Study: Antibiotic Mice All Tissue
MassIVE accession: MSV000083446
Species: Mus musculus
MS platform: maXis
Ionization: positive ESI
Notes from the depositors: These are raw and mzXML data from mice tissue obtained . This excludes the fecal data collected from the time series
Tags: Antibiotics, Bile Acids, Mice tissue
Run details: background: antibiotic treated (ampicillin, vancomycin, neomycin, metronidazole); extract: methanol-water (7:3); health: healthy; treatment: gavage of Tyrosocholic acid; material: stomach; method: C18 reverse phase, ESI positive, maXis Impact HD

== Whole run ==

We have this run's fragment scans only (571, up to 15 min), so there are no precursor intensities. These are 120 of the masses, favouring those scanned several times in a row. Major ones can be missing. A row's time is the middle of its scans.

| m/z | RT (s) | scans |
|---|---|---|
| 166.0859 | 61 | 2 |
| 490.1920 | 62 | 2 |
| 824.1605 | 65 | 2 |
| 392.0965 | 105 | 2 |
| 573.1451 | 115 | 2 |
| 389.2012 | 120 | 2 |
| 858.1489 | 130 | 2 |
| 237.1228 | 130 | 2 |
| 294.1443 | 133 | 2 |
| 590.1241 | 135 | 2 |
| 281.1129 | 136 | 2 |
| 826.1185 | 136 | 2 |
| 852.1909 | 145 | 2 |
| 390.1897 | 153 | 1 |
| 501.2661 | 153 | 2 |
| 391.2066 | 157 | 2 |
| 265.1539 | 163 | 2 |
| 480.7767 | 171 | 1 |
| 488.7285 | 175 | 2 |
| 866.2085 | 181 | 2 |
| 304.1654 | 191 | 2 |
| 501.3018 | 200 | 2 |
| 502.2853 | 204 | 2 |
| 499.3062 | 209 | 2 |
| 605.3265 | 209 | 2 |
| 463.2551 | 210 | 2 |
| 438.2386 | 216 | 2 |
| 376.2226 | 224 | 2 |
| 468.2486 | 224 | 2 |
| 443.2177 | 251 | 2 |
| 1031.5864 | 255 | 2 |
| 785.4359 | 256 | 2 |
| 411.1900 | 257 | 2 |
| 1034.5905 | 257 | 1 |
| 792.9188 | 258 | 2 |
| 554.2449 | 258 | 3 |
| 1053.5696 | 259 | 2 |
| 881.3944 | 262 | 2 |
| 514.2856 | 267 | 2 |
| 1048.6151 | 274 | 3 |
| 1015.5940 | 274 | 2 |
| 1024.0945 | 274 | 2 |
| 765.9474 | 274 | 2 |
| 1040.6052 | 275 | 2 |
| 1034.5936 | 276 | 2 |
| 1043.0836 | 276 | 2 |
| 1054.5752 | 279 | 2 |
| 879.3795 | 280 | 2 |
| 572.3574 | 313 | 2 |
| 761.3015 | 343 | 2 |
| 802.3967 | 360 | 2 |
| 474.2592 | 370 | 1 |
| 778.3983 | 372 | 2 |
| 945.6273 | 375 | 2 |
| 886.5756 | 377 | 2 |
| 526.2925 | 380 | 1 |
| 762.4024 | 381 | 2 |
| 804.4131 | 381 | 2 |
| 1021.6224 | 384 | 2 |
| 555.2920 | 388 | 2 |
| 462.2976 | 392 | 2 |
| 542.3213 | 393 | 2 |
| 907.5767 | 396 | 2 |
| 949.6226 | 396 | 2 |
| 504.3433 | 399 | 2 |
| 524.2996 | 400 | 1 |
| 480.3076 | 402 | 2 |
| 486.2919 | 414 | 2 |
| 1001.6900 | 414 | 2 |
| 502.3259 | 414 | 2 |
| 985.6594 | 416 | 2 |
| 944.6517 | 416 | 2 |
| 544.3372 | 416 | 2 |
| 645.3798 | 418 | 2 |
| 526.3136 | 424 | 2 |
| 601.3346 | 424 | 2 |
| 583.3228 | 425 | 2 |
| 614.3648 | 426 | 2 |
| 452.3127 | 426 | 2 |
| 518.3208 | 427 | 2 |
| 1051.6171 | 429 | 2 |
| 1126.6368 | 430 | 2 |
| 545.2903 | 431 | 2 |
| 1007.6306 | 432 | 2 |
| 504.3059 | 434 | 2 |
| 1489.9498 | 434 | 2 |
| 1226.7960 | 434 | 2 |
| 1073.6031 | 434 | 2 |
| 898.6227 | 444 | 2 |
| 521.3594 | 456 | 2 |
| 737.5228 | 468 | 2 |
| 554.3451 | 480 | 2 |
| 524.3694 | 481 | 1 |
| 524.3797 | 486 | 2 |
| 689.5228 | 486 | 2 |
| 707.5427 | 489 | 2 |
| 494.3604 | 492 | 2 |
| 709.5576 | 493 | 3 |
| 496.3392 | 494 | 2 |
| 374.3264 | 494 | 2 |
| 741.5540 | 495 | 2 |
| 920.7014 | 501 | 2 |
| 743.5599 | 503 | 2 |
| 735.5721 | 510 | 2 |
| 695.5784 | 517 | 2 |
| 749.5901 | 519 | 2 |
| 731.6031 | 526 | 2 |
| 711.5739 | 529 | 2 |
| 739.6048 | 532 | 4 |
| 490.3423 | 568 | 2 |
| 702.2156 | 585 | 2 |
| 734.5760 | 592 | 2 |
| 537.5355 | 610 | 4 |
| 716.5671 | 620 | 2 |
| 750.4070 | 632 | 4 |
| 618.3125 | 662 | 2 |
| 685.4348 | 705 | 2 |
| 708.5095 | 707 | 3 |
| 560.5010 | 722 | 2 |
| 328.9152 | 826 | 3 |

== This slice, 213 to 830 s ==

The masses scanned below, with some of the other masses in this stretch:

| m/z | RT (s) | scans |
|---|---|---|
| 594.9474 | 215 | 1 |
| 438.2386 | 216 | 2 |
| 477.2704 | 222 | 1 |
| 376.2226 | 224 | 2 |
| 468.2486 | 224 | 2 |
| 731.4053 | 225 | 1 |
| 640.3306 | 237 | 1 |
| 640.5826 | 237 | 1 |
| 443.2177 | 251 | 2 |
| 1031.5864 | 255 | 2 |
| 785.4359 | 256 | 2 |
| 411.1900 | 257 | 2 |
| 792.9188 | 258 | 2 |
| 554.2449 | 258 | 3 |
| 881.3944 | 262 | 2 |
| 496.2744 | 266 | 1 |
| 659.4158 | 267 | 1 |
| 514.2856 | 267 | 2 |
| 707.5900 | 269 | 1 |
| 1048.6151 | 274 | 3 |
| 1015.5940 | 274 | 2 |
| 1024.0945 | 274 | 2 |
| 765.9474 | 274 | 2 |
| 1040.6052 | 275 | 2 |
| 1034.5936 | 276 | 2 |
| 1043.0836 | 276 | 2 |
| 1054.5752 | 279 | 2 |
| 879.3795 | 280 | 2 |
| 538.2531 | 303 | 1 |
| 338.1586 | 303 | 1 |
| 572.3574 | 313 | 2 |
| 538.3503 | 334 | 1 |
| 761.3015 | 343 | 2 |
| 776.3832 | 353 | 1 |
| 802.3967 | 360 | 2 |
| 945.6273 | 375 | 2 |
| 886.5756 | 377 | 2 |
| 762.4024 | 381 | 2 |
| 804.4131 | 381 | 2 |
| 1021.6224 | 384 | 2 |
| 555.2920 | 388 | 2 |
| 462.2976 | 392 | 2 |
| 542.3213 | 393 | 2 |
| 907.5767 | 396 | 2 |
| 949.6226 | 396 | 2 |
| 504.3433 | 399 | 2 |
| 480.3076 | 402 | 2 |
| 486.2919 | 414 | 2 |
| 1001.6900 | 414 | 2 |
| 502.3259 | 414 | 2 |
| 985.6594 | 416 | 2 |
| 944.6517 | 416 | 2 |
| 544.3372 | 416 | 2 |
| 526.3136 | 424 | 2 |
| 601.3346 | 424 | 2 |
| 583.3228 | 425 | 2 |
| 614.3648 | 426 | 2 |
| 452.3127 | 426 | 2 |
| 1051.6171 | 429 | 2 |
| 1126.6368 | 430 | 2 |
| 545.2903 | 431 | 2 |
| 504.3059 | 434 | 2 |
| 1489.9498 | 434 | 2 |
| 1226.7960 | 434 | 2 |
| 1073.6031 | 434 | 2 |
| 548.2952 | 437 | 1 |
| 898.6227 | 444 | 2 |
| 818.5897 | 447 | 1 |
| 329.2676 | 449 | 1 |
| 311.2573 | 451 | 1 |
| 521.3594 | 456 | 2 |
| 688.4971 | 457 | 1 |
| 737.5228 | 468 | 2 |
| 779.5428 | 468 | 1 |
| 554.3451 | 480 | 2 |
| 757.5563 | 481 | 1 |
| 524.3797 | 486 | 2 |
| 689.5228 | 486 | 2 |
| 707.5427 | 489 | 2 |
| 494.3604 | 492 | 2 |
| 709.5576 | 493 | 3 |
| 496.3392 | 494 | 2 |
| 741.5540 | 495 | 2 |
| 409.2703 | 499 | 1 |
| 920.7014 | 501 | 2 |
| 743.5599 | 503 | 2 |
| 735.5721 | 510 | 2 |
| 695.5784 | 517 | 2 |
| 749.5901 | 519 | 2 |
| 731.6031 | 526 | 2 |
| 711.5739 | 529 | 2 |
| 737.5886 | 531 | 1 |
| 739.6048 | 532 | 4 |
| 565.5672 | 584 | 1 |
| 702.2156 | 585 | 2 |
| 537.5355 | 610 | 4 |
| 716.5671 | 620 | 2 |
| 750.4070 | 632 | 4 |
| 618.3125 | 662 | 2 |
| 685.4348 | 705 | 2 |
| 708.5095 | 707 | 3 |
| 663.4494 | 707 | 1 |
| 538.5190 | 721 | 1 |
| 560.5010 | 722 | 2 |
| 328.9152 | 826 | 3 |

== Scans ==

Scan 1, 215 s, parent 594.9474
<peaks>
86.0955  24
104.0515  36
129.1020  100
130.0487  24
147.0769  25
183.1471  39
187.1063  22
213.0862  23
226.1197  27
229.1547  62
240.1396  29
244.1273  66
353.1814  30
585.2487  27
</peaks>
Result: Fragments with one fitting formula: 130.0487 C5H8NO3+, 86.0955 C5H12N+. Commonly read as 86.0955 (leucine or isoleucine immonium), though other structures fit. Formula: undetermined. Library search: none.

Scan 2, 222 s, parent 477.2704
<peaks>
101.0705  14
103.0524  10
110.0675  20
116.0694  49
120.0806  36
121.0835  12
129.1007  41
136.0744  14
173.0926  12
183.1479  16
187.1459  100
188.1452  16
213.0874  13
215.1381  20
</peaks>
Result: Tentative composition C24H37N4O6+.

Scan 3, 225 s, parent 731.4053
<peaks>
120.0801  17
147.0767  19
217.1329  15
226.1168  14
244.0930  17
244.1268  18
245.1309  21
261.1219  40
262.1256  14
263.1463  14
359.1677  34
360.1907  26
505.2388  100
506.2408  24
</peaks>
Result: Fragments with one fitting formula: 120.0801 C8H10N+. Commonly read as 120.0801 (phenylalanine immonium), though other structures fit. Formula: undetermined. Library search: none.

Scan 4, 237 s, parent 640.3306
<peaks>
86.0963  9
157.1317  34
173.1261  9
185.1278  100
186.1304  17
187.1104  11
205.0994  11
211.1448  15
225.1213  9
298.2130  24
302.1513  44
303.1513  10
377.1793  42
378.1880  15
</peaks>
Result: Fragments with one fitting formula: 86.0963 C5H12N+. Formula: undetermined. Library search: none.

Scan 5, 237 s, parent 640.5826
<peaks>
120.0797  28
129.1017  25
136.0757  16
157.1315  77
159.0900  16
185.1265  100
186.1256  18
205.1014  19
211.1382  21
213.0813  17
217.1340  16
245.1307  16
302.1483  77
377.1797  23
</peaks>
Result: Fragments with one fitting formula: 136.0757 C8H10NO+, 120.0797 C8H10N+. Commonly read as 136.0757 (tyrosine immonium), 120.0797 (phenylalanine immonium), though other structures fit. Formula: undetermined. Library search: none.

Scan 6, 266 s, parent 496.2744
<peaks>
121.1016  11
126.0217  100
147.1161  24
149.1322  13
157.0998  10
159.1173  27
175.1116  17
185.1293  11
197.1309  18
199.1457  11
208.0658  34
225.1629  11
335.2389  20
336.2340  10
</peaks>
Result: Likely formula C26H41NO6S ([M+H]+, ion C26H42NO6S+). Estimated probability 0.79. Class: Steroids and steroid derivatives.
Assigned peaks:
- 336.2340 C20H34NOS+
- 335.2389 C21H35OS+
- 225.1629 C17H21+
- 197.1309 C15H17+
- 175.1116 C12H15O+
- 159.1173 C12H15+
- 157.0998 C12H13+
- 149.1322 C11H17+
- 147.1161 C11H15+
- 126.0217 C2H8NO3S+
- 121.1016 C9H13+

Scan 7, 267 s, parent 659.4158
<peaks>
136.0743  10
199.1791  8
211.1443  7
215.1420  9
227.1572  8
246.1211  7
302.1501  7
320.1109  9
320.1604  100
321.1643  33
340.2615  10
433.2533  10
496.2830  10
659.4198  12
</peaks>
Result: Tentative composition C34H55N6O7+. This scan alone may not settle the call. Estimated probability 0.54.
Assigned peaks:
- 433.2533 C21H33N6O4+
- 340.2615 C23H34NO+
- 320.1604 C16H22N3O4+
- 320.1109 C16H18NO6+
- 302.1501 C16H20N3O3+
- 215.1420 C15H19O+
- 211.1443 C11H19N2O2+
- 199.1791 C11H23N2O+

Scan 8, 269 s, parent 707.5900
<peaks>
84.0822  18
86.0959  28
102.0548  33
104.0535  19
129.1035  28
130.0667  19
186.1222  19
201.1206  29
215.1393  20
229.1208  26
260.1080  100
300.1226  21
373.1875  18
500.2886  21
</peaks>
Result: Fragments with one fitting formula: 102.0548 C4H8NO2+, 86.0959 C5H12N+. Commonly read as 86.0959 (leucine or isoleucine immonium), though other structures fit. Formula: undetermined. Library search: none.

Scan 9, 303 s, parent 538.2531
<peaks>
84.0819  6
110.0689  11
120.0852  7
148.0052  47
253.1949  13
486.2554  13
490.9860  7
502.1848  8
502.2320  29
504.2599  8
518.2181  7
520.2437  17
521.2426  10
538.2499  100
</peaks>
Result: Losses from the precursor: H2O to 520.2437, 2 H2O to 502.2320. Formula: undetermined. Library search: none.

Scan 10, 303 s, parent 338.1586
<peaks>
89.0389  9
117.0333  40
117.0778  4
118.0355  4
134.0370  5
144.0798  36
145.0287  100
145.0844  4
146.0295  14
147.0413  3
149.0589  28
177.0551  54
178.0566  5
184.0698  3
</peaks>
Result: Fragments with one fitting formula: 144.0798 C10H10N+, 89.0389 C7H5+. Formula: undetermined. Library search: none.

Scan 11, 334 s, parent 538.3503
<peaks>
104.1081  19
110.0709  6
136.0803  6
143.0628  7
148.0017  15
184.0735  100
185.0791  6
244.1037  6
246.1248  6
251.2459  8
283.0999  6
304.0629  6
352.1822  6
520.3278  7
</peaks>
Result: The ion is C26H53NO8P+. Estimated probability 0.96. Class: Glycerophospholipids. This scan alone may not settle the call.
Assigned peaks:
- 246.1248 C11H21NO3P+
- 184.0735 C5H15NO4P+

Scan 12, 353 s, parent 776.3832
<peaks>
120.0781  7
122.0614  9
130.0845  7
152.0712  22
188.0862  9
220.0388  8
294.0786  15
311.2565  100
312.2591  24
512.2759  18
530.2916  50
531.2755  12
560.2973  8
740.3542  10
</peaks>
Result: Formula: undetermined. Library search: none.

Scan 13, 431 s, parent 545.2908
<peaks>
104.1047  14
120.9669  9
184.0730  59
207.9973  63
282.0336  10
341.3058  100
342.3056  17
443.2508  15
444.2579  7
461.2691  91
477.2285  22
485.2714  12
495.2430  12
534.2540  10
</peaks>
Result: Losses from the precursor: C5H8 to 477.2285. Formula: undetermined. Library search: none.

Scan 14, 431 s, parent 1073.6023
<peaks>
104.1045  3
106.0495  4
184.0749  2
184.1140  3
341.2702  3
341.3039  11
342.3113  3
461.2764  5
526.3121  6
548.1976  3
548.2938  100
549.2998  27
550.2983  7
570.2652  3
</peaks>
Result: Tentative composition C48H96N2NaO18P2+. Some main peaks are unassigned, so the spectrum may be mixed.

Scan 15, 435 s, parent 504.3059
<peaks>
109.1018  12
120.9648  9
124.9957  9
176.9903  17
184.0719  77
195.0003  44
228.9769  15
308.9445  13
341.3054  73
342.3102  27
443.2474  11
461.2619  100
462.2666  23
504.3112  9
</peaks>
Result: A weak lead: LPE 18:0, C23H48NO7P, [M+Na]+. Estimated probability 0.66.
Assigned peaks:
- 461.2619 C21H43NaO7P+ (C2H5N lost)
- 341.3054 C21H41O3+
- 109.1018 C8H13+

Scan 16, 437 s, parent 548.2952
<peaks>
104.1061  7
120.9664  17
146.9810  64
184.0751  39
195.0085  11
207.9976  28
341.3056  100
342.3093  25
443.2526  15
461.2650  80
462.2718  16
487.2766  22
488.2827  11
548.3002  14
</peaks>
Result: A weak lead: LPS 18:0, C24H48NO9P, [M+Na]+. Estimated probability 0.63.
Assigned peaks:
- 548.3002 precursor
- 487.2766 C23H45NaO7P+ (CH3NO2 lost)
- 341.3056 C21H41O3+
- 207.9976 C3H8NNaO6P+
- 184.0751 C12H10NO+
- 146.9810 C2H5NaO4P+
- 104.1061 C5H14NO+

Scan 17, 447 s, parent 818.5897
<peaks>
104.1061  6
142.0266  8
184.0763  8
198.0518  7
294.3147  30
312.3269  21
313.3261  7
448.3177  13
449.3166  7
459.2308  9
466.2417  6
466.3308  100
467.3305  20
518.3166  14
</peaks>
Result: Fragments with one fitting formula: 104.1061 C5H14NO+. Formula: undetermined. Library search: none.

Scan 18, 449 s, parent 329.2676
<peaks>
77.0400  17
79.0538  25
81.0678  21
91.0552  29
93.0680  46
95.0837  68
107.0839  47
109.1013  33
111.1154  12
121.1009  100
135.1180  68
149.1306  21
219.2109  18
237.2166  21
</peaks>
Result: Tentative composition C19H37O4+. Another ion of the same compound would help confirm this.

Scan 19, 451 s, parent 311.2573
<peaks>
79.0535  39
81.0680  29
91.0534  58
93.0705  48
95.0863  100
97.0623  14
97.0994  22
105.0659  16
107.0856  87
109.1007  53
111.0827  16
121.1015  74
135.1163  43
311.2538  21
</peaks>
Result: The ion is C19H35O3+. Estimated probability 1.00. Class: Fatty Acyls.
Assigned peaks:
- 311.2538 precursor
- 135.1163 C10H15+
- 121.1015 C9H13+
- 109.1007 C8H13+
- 107.0856 C8H11+
- 93.0705 C7H9+
- 91.0534 C7H7+
- 79.0535 C6H7+

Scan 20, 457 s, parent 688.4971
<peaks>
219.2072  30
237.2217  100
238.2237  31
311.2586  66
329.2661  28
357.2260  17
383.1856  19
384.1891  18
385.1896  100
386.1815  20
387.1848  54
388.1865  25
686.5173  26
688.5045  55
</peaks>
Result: Tentative composition C38H72O8P+. The selected precursor is its M+1 isotope peak.

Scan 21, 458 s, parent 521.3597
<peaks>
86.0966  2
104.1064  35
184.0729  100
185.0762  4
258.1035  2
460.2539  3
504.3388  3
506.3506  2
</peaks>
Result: Fragments with one fitting formula: 104.1064 C5H14NO+. Commonly read as 104.1064 (choline), though other structures fit. Candidate ion formulas, none certain: C26H53N2O6S+ 0.11. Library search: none.

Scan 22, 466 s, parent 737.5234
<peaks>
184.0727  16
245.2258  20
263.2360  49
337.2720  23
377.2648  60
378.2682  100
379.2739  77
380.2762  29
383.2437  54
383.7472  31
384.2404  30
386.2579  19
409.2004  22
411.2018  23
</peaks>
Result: A weak lead: SM 36:6;O3, C41H73N2O7P, [M+H]+. This scan alone may not settle the call. Estimated probability 0.66.
Assigned peaks:
- 411.2018 C20H32N2O5P+
- 409.2004 C21H32NO5P+•
- 337.2720 C21H37O3+
- 263.2360 C18H31O+
- 245.2258 C18H29+
- 184.0727 C5H15NO4P+

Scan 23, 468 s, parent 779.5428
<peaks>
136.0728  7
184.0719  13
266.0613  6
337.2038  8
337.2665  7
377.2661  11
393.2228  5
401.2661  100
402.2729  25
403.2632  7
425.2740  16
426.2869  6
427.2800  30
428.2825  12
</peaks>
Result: Tentative composition C46H76NaO8+. Another ion of the same compound would help confirm this. Estimated probability 0.52.
Assigned peaks:
- 427.2800 C25H40NaO4+
- 393.2228 C20H34NaO6+

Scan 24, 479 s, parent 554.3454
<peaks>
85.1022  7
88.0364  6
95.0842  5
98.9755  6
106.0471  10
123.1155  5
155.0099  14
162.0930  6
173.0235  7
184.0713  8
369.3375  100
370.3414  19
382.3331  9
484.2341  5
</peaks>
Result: The ion is C26H53NO9P+. This scan alone may not settle the call.

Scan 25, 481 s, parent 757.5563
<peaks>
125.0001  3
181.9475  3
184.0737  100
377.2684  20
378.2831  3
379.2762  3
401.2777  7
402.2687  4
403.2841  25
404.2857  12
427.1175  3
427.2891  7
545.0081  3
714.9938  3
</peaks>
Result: A weak lead: PC 34:3, C42H78NO8P, [M+H]+. The selected precursor is its M+1 isotope peak. Estimated probability 0.70.

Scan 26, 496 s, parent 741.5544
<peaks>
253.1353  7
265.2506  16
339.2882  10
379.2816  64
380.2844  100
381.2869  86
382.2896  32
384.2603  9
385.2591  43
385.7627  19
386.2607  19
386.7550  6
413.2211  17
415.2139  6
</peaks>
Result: Tentative composition C41H78N2O7P+. Another ion of the same compound would help confirm this. Estimated probability 0.66.
Assigned peaks:
- 413.2211 C20H34N2O5P+
- 379.2816 C23H39O4+
- 339.2882 C21H39O3+
- 265.2506 C18H33O+

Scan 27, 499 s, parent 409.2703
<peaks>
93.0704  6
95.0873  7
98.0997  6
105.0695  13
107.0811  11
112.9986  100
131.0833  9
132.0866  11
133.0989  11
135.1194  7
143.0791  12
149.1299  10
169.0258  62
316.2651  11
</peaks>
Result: Fragments with one fitting formula: 107.0811 C3H11N2O2+, 105.0695 C8H9+, 93.0704 C7H9+. Formula: undetermined. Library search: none.

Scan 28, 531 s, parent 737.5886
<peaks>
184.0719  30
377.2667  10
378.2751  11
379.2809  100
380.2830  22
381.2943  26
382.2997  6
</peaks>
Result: Candidate ion formulas, none certain: C39H81N2O10+ 0.28. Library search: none.

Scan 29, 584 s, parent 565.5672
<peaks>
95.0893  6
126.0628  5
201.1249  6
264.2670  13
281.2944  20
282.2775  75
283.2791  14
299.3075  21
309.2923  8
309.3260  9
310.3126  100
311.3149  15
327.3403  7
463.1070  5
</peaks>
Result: The ion is C36H73N2O2+. This scan alone may not settle the call.

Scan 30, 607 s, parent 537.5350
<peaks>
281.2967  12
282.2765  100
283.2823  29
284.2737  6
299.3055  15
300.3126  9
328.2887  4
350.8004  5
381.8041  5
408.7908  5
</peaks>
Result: The ion is C34H69N2O2+. This scan alone may not settle the call.

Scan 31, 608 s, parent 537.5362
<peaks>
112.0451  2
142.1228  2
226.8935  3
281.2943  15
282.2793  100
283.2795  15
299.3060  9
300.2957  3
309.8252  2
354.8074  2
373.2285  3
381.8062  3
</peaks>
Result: Tentatively N-[2-(hexadecanoylamino)ethyl]hexadecanamide, CCCCCCCCCCCCCCCC(=O)NCCNC(=O)CCCCCCCCCCCCCCC or a related isomer (C34H68N2O2, [M+H]+). Estimated probability 0.67. Class: Fatty Acyls.
Assigned peaks:
- 299.3060 C18H39N2O+
- 282.2793 C18H36NO+
- 281.2943 C18H37N2+

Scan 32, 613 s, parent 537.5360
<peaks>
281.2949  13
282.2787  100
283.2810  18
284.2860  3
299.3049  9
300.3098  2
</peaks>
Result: Tentatively N-[2-(hexadecanoylamino)ethyl]hexadecanamide, CCCCCCCCCCCCCCCC(=O)NCCNC(=O)CCCCCCCCCCCCCCC or a related isomer (C34H68N2O2, [M+H]+). Estimated probability 0.68. Class: Fatty Acyls.
Assigned peaks:
- 299.3049 C18H39N2O+
- 282.2787 C18H36NO+
- 281.2949 C18H37N2+

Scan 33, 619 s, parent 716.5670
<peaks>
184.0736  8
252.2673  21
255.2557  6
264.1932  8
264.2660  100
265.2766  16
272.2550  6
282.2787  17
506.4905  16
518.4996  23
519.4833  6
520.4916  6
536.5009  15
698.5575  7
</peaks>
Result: The ion is C40H78NO9+.

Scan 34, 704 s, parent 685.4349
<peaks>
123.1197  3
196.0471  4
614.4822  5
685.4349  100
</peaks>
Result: The ion is C42H63NaO4P+. Another ion of the same compound would help confirm this.

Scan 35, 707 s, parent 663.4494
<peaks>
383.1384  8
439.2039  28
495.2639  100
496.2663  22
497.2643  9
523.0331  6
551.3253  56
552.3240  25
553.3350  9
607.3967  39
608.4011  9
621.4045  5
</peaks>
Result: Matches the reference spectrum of Tris(2,4-di-tert-butylphenyl)phosphate. Formula C42H63O4P, ion [M+H]+, structure CC(C)(C)c1ccc(OP(=O)(Oc2ccc(C(C)(C)C)cc2C(C)(C)C)Oc2ccc(C(C)(C)C)cc2C(C)(C)C)c(C(C)(C)C)c1. Class: Organic acids and derivatives / Organic phosphoric acids and derivatives.
Assigned peaks:
- 551.3253 C34H48O4P+
- 495.2639 C30H40O4P+
- 439.2039 C26H32O4P+
- 383.1384 C22H24O4P+

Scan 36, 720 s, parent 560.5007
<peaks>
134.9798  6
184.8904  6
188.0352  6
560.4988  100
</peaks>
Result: The ion is C34H67NNaO3+. Another ion of the same compound would help confirm this.

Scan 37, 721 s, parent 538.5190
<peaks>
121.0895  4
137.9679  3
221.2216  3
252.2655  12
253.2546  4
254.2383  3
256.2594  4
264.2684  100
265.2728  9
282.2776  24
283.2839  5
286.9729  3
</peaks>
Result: Lipid: Cer 18:1;O2/16:0 (C34H67NO3, [M+H]+). Double-bond positions are not determined.
Assigned peaks:
- 282.2776 C18H36NO+
- 264.2684 C18H34N+

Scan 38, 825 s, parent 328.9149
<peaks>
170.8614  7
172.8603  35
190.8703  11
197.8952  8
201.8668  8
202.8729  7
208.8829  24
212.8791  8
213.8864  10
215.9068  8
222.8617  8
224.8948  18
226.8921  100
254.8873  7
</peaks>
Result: Likely inorganic or metal-containing ion. Estimated probability 0.80.

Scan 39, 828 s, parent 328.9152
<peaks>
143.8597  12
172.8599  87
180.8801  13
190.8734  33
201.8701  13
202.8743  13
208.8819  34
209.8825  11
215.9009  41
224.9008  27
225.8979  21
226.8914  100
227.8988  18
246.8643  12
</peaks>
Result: Likely inorganic or metal-containing ion. Estimated probability 0.80.

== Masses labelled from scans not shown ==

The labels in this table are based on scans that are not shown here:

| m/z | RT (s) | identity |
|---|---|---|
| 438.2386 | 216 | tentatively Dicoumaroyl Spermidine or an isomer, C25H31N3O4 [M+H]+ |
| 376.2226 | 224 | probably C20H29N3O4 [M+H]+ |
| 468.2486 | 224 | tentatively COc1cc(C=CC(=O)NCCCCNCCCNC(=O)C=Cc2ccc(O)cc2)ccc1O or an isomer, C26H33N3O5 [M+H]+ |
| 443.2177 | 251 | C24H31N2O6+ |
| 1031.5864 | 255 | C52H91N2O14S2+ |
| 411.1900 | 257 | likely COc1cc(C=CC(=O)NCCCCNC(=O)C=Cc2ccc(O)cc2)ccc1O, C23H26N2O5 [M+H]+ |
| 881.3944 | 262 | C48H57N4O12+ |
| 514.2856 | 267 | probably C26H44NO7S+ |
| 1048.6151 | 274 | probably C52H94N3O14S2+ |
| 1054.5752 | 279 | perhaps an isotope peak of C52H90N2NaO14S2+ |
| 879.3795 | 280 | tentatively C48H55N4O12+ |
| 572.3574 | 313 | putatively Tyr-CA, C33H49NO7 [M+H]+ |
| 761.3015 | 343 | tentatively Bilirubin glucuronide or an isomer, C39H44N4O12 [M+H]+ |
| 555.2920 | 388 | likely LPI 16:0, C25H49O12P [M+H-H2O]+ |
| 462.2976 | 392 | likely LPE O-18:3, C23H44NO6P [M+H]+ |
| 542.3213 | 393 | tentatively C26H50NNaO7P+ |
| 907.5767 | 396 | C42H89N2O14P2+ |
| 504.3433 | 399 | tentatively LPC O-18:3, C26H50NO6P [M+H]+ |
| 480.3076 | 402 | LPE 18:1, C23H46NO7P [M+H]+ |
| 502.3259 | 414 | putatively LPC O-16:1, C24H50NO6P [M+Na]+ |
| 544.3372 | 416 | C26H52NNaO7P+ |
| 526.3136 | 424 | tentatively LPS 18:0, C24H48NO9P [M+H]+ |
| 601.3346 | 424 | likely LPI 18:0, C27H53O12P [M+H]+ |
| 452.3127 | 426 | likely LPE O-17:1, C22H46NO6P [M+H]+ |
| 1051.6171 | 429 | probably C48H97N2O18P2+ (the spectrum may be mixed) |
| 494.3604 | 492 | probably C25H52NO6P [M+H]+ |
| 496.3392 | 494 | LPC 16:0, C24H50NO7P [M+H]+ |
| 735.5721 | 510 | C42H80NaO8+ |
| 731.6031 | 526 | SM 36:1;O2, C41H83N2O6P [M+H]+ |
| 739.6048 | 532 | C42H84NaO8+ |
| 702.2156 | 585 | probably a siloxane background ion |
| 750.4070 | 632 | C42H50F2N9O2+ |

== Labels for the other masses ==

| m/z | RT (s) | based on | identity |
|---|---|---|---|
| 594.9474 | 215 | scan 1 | unknown |
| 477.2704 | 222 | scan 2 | tentatively C24H37N4O6+ |
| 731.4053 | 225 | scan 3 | unknown |
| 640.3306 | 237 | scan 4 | unknown |
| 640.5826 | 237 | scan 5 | unknown |
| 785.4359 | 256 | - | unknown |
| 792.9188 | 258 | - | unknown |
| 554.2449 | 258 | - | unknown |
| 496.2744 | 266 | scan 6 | probably C26H41NO6S [M+H]+ |
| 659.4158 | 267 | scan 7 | tentatively C34H55N6O7+ |
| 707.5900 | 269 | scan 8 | unknown |
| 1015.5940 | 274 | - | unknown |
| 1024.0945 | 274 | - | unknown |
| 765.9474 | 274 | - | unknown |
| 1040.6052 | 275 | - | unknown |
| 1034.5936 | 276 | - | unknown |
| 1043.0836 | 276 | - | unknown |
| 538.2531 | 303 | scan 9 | unknown |
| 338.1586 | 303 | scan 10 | unknown |
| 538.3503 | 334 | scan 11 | probably C26H53NO8P+ |
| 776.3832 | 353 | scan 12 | unknown |
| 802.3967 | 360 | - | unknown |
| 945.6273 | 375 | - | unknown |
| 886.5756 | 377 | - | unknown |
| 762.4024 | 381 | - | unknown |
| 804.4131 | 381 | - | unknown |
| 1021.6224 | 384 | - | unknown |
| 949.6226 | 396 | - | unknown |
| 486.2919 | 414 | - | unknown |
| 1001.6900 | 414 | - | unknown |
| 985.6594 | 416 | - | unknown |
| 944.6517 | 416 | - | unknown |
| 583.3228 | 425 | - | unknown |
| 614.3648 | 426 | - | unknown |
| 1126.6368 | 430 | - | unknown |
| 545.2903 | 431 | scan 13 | unknown |
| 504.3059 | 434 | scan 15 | tentatively LPE 18:0, C23H48NO7P [M+Na]+ |
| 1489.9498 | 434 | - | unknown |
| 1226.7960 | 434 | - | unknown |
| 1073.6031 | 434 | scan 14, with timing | probably [2M+Na]+ of the molecule that gives 548.2952 (tentatively LPS 18:0) |
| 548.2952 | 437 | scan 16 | tentatively LPS 18:0, C24H48NO9P [M+Na]+ |
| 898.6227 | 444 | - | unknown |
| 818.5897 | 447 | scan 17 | unknown |
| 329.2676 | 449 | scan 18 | tentatively C19H37O4+ |
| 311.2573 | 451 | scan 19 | C19H35O3+ |
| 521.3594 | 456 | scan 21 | unknown |
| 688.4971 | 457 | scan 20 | perhaps an isotope peak of C38H72O8P+ |
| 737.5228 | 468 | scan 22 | tentatively SM 36:6;O3, C41H73N2O7P [M+H]+ |
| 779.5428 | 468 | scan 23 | tentatively C46H76NaO8+ |
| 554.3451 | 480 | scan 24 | probably C26H53NO9P+ |
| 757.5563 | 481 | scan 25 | perhaps an isotope peak of C42H79NO8P+ |
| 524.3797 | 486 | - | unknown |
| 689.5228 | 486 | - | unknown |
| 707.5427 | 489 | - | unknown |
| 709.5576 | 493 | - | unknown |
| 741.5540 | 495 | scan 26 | tentatively C41H78N2O7P+ |
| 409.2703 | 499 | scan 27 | unknown |
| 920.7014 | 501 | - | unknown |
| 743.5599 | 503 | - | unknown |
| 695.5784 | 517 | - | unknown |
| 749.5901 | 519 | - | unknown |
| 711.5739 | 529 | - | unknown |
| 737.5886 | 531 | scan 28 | unknown |
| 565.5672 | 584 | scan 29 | probably C36H73N2O2+ |
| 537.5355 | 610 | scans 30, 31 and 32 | tentatively N-[2-(hexadecanoylamino)ethyl]hexadecanamide or an isomer, C34H68N2O2 [M+H]+, usually a lab contaminant |
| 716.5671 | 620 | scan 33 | probably C40H78NO9+ |
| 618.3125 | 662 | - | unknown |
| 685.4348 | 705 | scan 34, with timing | probably [M+Na]+ of the molecule that gives 663.4494 (putatively Tris(2,4-di-tert-butylphenyl)phosphate), usually a lab contaminant |
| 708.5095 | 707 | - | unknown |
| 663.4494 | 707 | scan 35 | putatively Tris(2,4-di-tert-butylphenyl)phosphate, C42H63O4P [M+H]+, usually a lab contaminant |
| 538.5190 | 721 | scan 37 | Cer 18:1;O2/16:0, C34H67NO3 [M+H]+ |
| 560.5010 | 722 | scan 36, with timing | probably [M+Na]+ of the molecule that gives 538.5190 (Cer 18:1;O2/16:0) |
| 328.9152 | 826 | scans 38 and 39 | probably an inorganic or metal-containing ion |

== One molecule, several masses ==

- At 437 s, 2 masses probably come from one molecule, tentatively LPS 18:0 (C24H48NO9P): 548.2952 [M+Na]+ and 1073.6031 [2M+Na]+.
- At 707 s, 2 masses probably come from one molecule, putatively Tris(2,4-di-tert-butylphenyl)phosphate (C42H63O4P), usually a lab contaminant: 663.4494 [M+H]+ and 685.4348 [M+Na]+.
- At 721 s, 2 masses probably come from one molecule, Cer 18:1;O2/16:0 (C34H67NO3): 538.5190 [M+H]+ and 560.5010 [M+Na]+.